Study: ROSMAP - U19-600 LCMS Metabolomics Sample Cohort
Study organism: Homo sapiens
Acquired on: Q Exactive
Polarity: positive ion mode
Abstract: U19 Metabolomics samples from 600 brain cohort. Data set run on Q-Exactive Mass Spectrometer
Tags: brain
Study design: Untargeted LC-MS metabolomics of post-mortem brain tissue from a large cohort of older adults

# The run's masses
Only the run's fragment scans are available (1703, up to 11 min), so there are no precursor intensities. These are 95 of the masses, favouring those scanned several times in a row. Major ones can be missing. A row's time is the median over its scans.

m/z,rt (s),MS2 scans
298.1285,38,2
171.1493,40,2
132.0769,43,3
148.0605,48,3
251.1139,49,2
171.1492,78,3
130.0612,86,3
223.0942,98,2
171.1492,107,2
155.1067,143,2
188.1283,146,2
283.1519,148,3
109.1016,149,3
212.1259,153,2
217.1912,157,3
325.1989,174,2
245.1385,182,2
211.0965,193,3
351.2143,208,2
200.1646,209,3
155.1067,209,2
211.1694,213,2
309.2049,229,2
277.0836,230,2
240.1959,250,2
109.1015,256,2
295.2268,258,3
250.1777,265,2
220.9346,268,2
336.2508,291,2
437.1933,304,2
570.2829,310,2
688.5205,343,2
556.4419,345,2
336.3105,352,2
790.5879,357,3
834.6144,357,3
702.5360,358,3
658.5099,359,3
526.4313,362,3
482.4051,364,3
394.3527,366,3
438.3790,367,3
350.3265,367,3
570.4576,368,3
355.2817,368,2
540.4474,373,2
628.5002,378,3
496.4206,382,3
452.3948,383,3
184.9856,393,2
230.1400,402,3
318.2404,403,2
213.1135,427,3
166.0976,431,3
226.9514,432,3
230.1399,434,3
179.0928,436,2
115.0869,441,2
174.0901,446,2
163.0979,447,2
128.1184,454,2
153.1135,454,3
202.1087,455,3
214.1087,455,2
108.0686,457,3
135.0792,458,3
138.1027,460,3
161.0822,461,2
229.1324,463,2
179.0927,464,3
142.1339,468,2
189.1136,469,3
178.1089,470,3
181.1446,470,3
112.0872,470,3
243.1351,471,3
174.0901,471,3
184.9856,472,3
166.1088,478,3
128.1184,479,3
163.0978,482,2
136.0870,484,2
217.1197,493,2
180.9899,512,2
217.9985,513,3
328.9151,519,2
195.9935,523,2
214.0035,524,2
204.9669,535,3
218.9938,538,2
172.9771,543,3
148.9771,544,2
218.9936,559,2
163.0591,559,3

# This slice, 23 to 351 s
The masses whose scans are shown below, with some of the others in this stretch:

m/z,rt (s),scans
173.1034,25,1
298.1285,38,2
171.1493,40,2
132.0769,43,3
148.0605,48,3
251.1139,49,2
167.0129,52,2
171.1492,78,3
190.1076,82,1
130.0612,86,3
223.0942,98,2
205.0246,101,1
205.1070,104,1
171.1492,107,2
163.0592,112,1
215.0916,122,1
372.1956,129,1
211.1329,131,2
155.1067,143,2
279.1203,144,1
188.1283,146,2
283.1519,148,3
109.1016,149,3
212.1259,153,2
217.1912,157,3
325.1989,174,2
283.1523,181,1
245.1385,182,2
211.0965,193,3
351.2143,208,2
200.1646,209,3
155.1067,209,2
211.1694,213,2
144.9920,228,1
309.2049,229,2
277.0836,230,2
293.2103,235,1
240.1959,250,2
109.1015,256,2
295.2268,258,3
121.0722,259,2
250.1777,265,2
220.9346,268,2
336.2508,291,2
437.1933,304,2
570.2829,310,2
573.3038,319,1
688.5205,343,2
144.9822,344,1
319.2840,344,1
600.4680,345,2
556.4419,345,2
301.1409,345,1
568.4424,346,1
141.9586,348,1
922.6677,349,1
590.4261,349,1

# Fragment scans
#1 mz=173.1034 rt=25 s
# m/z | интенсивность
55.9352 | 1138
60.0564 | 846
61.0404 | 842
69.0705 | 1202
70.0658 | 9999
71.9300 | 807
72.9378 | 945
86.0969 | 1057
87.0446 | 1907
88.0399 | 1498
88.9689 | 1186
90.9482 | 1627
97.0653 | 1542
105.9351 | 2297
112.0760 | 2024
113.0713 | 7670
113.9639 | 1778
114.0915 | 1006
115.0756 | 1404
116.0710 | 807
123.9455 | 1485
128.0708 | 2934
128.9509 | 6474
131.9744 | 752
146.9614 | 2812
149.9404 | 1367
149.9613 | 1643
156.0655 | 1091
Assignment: Ion formula probably C6H13N4O2+.

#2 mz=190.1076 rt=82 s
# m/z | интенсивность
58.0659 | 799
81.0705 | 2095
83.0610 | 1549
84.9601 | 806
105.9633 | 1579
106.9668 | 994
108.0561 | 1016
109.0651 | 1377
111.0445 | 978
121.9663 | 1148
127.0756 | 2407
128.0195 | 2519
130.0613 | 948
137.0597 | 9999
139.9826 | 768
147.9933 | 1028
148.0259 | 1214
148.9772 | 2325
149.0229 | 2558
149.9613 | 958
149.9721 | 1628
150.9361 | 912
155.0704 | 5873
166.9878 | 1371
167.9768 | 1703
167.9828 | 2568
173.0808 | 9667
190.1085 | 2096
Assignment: C8H16NO4+; most likely C8H12O4 as [M+NH4]+. No structure assigned. This scan alone may not settle the call. Confidence 0.92.
Fragment ions: 190.1085: C8H16NO4+ precursor | 173.0808: C8H13O4+ | 155.0704: C8H11O3+ | 137.0597: C8H9O2+ | 127.0756: C7H11O2+ | 111.0445: C6H7O2+ | 109.0651: C7H9O+ | 81.0705: C6H9+

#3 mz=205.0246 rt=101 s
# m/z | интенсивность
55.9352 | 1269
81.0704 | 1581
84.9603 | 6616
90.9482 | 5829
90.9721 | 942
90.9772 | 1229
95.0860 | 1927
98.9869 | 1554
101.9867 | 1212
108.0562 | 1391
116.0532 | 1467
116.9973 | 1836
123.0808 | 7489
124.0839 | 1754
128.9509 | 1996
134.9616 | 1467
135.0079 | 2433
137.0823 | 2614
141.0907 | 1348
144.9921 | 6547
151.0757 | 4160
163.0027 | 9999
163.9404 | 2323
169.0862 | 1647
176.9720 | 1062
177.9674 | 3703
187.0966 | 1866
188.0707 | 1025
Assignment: Likely inorganic or metal-containing ion. Confidence 0.80.

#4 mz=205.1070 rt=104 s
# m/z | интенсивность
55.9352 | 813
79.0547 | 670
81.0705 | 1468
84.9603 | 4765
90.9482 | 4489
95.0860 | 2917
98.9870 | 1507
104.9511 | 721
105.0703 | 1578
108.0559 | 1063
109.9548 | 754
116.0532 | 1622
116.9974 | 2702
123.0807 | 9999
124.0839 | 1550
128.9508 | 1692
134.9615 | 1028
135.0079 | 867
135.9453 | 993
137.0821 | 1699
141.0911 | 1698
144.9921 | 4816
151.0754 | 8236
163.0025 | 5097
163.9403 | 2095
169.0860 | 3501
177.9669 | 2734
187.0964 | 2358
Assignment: C9H17O5+; most likely C9H16O5 as [M+H]+. No structure assigned.

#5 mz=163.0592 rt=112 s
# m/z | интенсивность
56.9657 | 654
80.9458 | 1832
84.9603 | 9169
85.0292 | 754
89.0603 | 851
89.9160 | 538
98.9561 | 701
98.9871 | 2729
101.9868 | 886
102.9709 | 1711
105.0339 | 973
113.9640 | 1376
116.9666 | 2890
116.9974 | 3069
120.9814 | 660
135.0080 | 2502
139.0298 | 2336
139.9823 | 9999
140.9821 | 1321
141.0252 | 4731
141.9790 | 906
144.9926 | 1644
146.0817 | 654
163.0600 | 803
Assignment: Fragments with one fitting formula: 89.0603 C4H9O2+.

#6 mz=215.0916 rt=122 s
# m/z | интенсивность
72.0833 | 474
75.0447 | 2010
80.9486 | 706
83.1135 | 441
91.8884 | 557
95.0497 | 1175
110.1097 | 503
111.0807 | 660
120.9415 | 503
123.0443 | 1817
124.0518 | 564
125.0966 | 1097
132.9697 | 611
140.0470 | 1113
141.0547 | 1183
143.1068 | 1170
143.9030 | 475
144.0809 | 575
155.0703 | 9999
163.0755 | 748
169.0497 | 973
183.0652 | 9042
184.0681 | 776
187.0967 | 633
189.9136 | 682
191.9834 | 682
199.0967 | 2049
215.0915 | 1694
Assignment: C10H15O5+; most likely C10H14O5 as [M+H]+. No structure assigned. Confidence 0.90.
Fragment ions: 215.0915: C10H15O5+ precursor | 187.0967: C9H15O4+ | 183.0652: C9H11O4+ | 169.0497: C8H9O4+ | 155.0703: C8H11O3+ | 143.1068: C8H15O2+ | 141.0547: C7H9O3+ | 140.0470: C7H8O3+• | 125.0966: C8H13O+ | 123.0443: C7H7O2+ | 111.0807: C7H11O+ | 95.0497: C6H7O+ | 75.0447: C3H7O2+

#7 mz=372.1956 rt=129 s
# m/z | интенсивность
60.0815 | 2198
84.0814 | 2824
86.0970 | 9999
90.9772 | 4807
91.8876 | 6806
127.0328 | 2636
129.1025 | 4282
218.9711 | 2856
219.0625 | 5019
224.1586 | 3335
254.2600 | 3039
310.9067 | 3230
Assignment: Fragments with one fitting formula: 129.1025 C6H13N2O+, 86.0970 C5H12N+, 84.0814 C5H10N+.

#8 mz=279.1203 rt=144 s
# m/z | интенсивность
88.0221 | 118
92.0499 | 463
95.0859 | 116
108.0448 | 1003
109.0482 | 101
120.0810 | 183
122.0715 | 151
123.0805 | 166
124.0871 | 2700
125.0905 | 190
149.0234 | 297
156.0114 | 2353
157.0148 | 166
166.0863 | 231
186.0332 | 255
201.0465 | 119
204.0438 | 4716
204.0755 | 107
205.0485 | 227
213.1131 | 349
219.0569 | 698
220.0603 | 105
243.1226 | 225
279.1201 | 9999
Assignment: Ion formula C13H20NaO5+; adduct and structure open. Another ion of the same compound would help confirm this.

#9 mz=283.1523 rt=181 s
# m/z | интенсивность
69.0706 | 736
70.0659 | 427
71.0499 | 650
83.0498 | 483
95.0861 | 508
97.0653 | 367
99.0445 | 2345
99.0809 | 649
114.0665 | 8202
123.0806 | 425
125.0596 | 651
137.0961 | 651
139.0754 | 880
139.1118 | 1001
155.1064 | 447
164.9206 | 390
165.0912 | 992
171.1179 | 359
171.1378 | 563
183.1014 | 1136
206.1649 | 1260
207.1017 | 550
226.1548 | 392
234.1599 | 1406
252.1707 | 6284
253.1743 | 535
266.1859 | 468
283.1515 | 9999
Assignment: Ion formula probably C18H20NO2+. The selected precursor is its M+1 isotope peak.

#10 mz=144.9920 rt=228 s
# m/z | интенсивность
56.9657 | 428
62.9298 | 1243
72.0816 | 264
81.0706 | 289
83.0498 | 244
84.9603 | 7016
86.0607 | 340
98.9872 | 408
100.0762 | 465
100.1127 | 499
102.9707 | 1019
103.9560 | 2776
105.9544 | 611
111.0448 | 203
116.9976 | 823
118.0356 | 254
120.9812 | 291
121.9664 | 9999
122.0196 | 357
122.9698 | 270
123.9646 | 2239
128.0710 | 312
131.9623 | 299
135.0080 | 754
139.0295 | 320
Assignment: Likely inorganic or metal-containing ion. Confidence 0.80.

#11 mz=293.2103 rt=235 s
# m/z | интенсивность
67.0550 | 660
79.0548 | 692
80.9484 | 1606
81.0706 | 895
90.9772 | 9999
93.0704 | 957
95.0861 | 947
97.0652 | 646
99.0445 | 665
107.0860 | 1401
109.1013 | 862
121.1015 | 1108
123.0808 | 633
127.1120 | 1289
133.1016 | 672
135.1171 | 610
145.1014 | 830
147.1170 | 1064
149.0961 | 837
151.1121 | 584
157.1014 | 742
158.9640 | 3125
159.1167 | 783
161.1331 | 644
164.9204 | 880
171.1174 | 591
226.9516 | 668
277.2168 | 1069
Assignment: Ion formula C18H29O3+; adduct and structure open. Some main peaks are unassigned, so the spectrum may be mixed.

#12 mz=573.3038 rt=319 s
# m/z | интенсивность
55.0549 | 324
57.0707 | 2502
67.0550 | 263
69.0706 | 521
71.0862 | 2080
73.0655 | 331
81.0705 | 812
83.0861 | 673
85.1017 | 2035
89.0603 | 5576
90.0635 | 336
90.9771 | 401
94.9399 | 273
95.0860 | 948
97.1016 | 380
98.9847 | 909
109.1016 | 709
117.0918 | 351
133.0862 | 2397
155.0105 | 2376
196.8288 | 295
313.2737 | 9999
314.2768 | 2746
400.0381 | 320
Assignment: Ion formula C25H50O12P+; adduct and structure open. Confidence 1.00. Likely class: Glycerophospholipids.
Fragment ions: 155.0105: C3H8O5P+ | 133.0862: C6H13O3+ | 109.1016: C8H13+ | 98.9847: H4O4P+ | 95.0860: C7H11+ | 89.0603: C4H9O2+ | 85.1017: C6H13+ | 83.0861: C6H11+ | 81.0705: C6H9+ | 71.0862: C5H11+ | 69.0706: C5H9+ | 57.0707: C4H9+

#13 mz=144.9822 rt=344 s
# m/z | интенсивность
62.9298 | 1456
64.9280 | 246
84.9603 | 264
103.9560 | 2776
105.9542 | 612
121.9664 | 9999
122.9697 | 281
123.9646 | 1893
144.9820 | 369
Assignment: Likely inorganic or metal-containing ion. Confidence 0.80.

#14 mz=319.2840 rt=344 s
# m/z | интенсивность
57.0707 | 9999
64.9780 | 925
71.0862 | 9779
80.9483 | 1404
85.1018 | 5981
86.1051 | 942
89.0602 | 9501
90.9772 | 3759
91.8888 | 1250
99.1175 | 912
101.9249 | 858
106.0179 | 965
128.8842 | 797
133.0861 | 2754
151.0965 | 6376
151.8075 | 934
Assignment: Likely Triethylene Glycol Monododecyl Ether, CCCCCCCCCCCCOCCOCCOCCO or a close isomer (C18H38O4, [M+H]+). Confidence 0.75. Likely class: Organooxygen compounds.
Fragment ions: 151.0965: C6H15O4+ | 99.1175: C7H15+ | 85.1018: C6H13+ | 71.0862: C5H11+ | 57.0707: C4H9+

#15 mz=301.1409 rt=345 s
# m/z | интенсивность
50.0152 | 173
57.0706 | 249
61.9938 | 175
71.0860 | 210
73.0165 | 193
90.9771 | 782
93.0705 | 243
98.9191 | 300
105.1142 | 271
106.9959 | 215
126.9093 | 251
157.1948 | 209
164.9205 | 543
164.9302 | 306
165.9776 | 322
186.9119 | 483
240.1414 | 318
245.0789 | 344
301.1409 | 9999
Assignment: Ion formula probably C16H22NaO4+. This scan alone may not settle the call.

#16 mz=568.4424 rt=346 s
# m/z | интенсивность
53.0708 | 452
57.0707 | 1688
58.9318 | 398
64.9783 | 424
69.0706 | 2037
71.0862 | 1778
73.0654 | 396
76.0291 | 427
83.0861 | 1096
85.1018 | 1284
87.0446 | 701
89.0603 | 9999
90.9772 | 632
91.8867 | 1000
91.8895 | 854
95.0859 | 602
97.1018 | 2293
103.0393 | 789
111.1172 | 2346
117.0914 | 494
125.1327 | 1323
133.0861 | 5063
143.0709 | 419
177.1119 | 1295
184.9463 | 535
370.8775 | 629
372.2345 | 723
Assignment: Ion formula probably C29H62NO9+. Confidence 0.68.
Fragment ions: 177.1119: C8H17O4+ | 143.0709: C7H11O3+ | 133.0861: C6H13O3+ | 125.1327: C9H17+ | 117.0914: C6H13O2+ | 111.1172: C8H15+ | 103.0393: C4H7O3+ | 97.1018: C7H13+ | 95.0859: C7H11+ | 89.0603: C4H9O2+ | 87.0446: C4H7O2+ | 85.1018: C6H13+ | 83.0861: C6H11+ | 71.0862: C5H11+ | 69.0706: C5H9+ | 57.0707: C4H9+

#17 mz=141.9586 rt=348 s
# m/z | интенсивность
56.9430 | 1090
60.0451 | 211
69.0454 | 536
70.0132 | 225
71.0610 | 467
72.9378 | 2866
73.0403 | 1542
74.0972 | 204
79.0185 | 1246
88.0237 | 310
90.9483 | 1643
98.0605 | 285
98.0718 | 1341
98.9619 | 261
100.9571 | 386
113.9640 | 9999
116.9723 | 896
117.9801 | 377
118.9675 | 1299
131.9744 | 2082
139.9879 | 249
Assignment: Likely inorganic or metal-containing ion. Confidence 0.80.

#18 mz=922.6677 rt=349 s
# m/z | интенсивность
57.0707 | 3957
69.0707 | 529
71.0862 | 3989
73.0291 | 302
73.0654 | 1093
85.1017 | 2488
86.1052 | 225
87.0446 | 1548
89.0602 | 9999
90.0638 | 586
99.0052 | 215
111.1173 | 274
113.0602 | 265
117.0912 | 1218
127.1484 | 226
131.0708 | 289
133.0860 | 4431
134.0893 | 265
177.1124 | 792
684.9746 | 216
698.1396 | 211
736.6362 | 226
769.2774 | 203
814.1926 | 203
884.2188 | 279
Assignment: Tentatively CCCCCCCCCCCCCOCCOCCOCCOCCOCCOCCOCCOCCOCCOCCOCCOCCOCCOCCOCCOCCO or a related isomer (C45H92O17, [M+NH4]+). Confidence 0.51.
Fragment ions: 177.1124: C8H17O4+ | 133.0860: C6H13O3+ | 117.0912: C6H13O2+ | 89.0602: C4H9O2+ | 87.0446: C4H7O2+ | 85.1017: C6H13+ | 73.0654: C4H9O+ | 71.0862: C5H11+ | 69.0707: C5H9+ | 57.0707: C4H9+
Possible structures for C45H92O17 [M+NH4]+ (probability): 0.33 CCCCCCCCCCCCCOCCOCCOCCOCCOCCOCCOCCOCCOCCOCCOCCOCCOCCOCCOCCOCCO | 0.09 CC(C)CCCCCCCCCCOCCOCCOCCOCCOCCOCCOCCOCCOCCOCCOCCOCCOCCOCCOCCOCCO | 0.58 none of these

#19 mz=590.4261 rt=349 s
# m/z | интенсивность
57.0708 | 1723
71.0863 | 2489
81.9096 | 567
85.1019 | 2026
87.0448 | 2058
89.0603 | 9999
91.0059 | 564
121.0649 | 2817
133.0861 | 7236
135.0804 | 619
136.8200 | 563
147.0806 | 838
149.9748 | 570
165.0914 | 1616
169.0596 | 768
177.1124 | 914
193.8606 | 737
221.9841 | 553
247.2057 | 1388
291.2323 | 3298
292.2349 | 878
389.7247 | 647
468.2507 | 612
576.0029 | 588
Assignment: Tentatively CCCCCCCCCc1ccc(OCCOCCOCCOCCOCCOCCOCCOCCO)cc1 or a related isomer (C31H56O9, [M+NH4]+). Confidence 0.53. Likely class: Phenol ethers.
Fragment ions: 291.2323: C19H31O2+ | 247.2057: C17H27O+ | 165.0914: C10H13O2+ | 147.0806: C10H11O+ | 135.0804: C9H11O+ | 121.0649: C8H9O+ | 87.0448: C4H7O2+ | 85.1019: C6H13+ | 71.0863: C5H11+ | 57.0708: C4H9+
Possible structures for C31H56O9 [M+NH4]+ (probability): 0.42 CCCCCCCCCc1ccc(OCCOCCOCCOCCOCCOCCOCCOCCO)cc1 | 0.07 CCCCCCC(C)(C)c1ccc(OCCOCCOCCOCCOCCOCCOCCOCCO)cc1 | 0.03 CCC(C)CCC(CC)c1ccc(OCCOCCOCCOCCOCCOCCOCCOCCO)cc1 | 0.48 none of these

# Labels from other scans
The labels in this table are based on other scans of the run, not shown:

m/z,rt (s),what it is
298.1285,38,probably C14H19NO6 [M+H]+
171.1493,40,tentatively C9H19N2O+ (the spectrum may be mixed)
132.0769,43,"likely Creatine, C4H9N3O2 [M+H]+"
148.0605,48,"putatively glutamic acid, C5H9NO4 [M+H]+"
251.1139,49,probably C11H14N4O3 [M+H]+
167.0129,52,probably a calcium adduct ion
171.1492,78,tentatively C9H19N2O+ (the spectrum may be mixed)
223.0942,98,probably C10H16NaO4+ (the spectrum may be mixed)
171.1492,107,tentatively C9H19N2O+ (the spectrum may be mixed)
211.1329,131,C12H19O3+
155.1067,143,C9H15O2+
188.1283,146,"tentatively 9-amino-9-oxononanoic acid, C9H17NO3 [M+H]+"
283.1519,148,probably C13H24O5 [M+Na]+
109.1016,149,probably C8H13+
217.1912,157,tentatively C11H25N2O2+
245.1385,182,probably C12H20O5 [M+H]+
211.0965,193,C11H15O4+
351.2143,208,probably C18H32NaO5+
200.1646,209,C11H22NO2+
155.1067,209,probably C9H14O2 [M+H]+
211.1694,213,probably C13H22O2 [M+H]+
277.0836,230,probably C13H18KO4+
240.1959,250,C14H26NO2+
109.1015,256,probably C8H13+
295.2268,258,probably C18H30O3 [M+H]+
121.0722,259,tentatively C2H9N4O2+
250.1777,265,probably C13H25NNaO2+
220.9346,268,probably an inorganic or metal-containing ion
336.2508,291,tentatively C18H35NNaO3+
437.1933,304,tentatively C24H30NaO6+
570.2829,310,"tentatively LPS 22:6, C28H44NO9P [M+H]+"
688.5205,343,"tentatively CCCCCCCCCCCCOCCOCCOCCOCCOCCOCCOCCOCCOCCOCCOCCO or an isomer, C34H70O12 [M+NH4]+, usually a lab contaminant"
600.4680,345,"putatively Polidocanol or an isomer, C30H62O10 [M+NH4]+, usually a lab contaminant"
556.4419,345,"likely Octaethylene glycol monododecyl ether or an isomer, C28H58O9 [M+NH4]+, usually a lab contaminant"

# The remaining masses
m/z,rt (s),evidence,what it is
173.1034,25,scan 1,tentatively C6H13N4O2+
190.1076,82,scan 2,probably C8H12O4 [M+NH4]+
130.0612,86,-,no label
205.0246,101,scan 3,probably an inorganic or metal-containing ion
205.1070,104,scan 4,probably C9H16O5 [M+H]+
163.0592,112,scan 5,no label
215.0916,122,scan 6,probably C10H14O5 [M+H]+
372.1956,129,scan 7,no label
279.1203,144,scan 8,probably C13H20NaO5+
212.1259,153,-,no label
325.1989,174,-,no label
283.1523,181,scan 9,perhaps an isotope peak of C18H20NO2+
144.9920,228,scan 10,probably an inorganic or metal-containing ion
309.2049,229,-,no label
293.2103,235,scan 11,probably C18H29O3+ (the spectrum may be mixed)
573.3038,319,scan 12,C25H50O12P+
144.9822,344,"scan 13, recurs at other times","probably an inorganic or metal-containing ion (perhaps background, or a peak's tail)"
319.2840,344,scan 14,"likely Triethylene Glycol Monododecyl Ether or an isomer, C18H38O4 [M+H]+, usually a lab contaminant"
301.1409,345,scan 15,tentatively C16H22NaO4+
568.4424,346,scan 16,tentatively C29H62NO9+
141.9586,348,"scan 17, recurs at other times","probably an inorganic or metal-containing ion (perhaps background, or a peak's tail)"
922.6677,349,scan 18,"tentatively CCCCCCCCCCCCCOCCOCCOCCOCCOCCOCCOCCOCCOCCOCCOCCOCCOCCOCCOCCOCCO or an isomer, C45H92O17 [M+NH4]+, usually a lab contaminant"
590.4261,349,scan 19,"tentatively CCCCCCCCCc1ccc(OCCOCCOCCOCCOCCOCCOCCOCCO)cc1 or an isomer, C31H56O9 [M+NH4]+, usually a lab contaminant"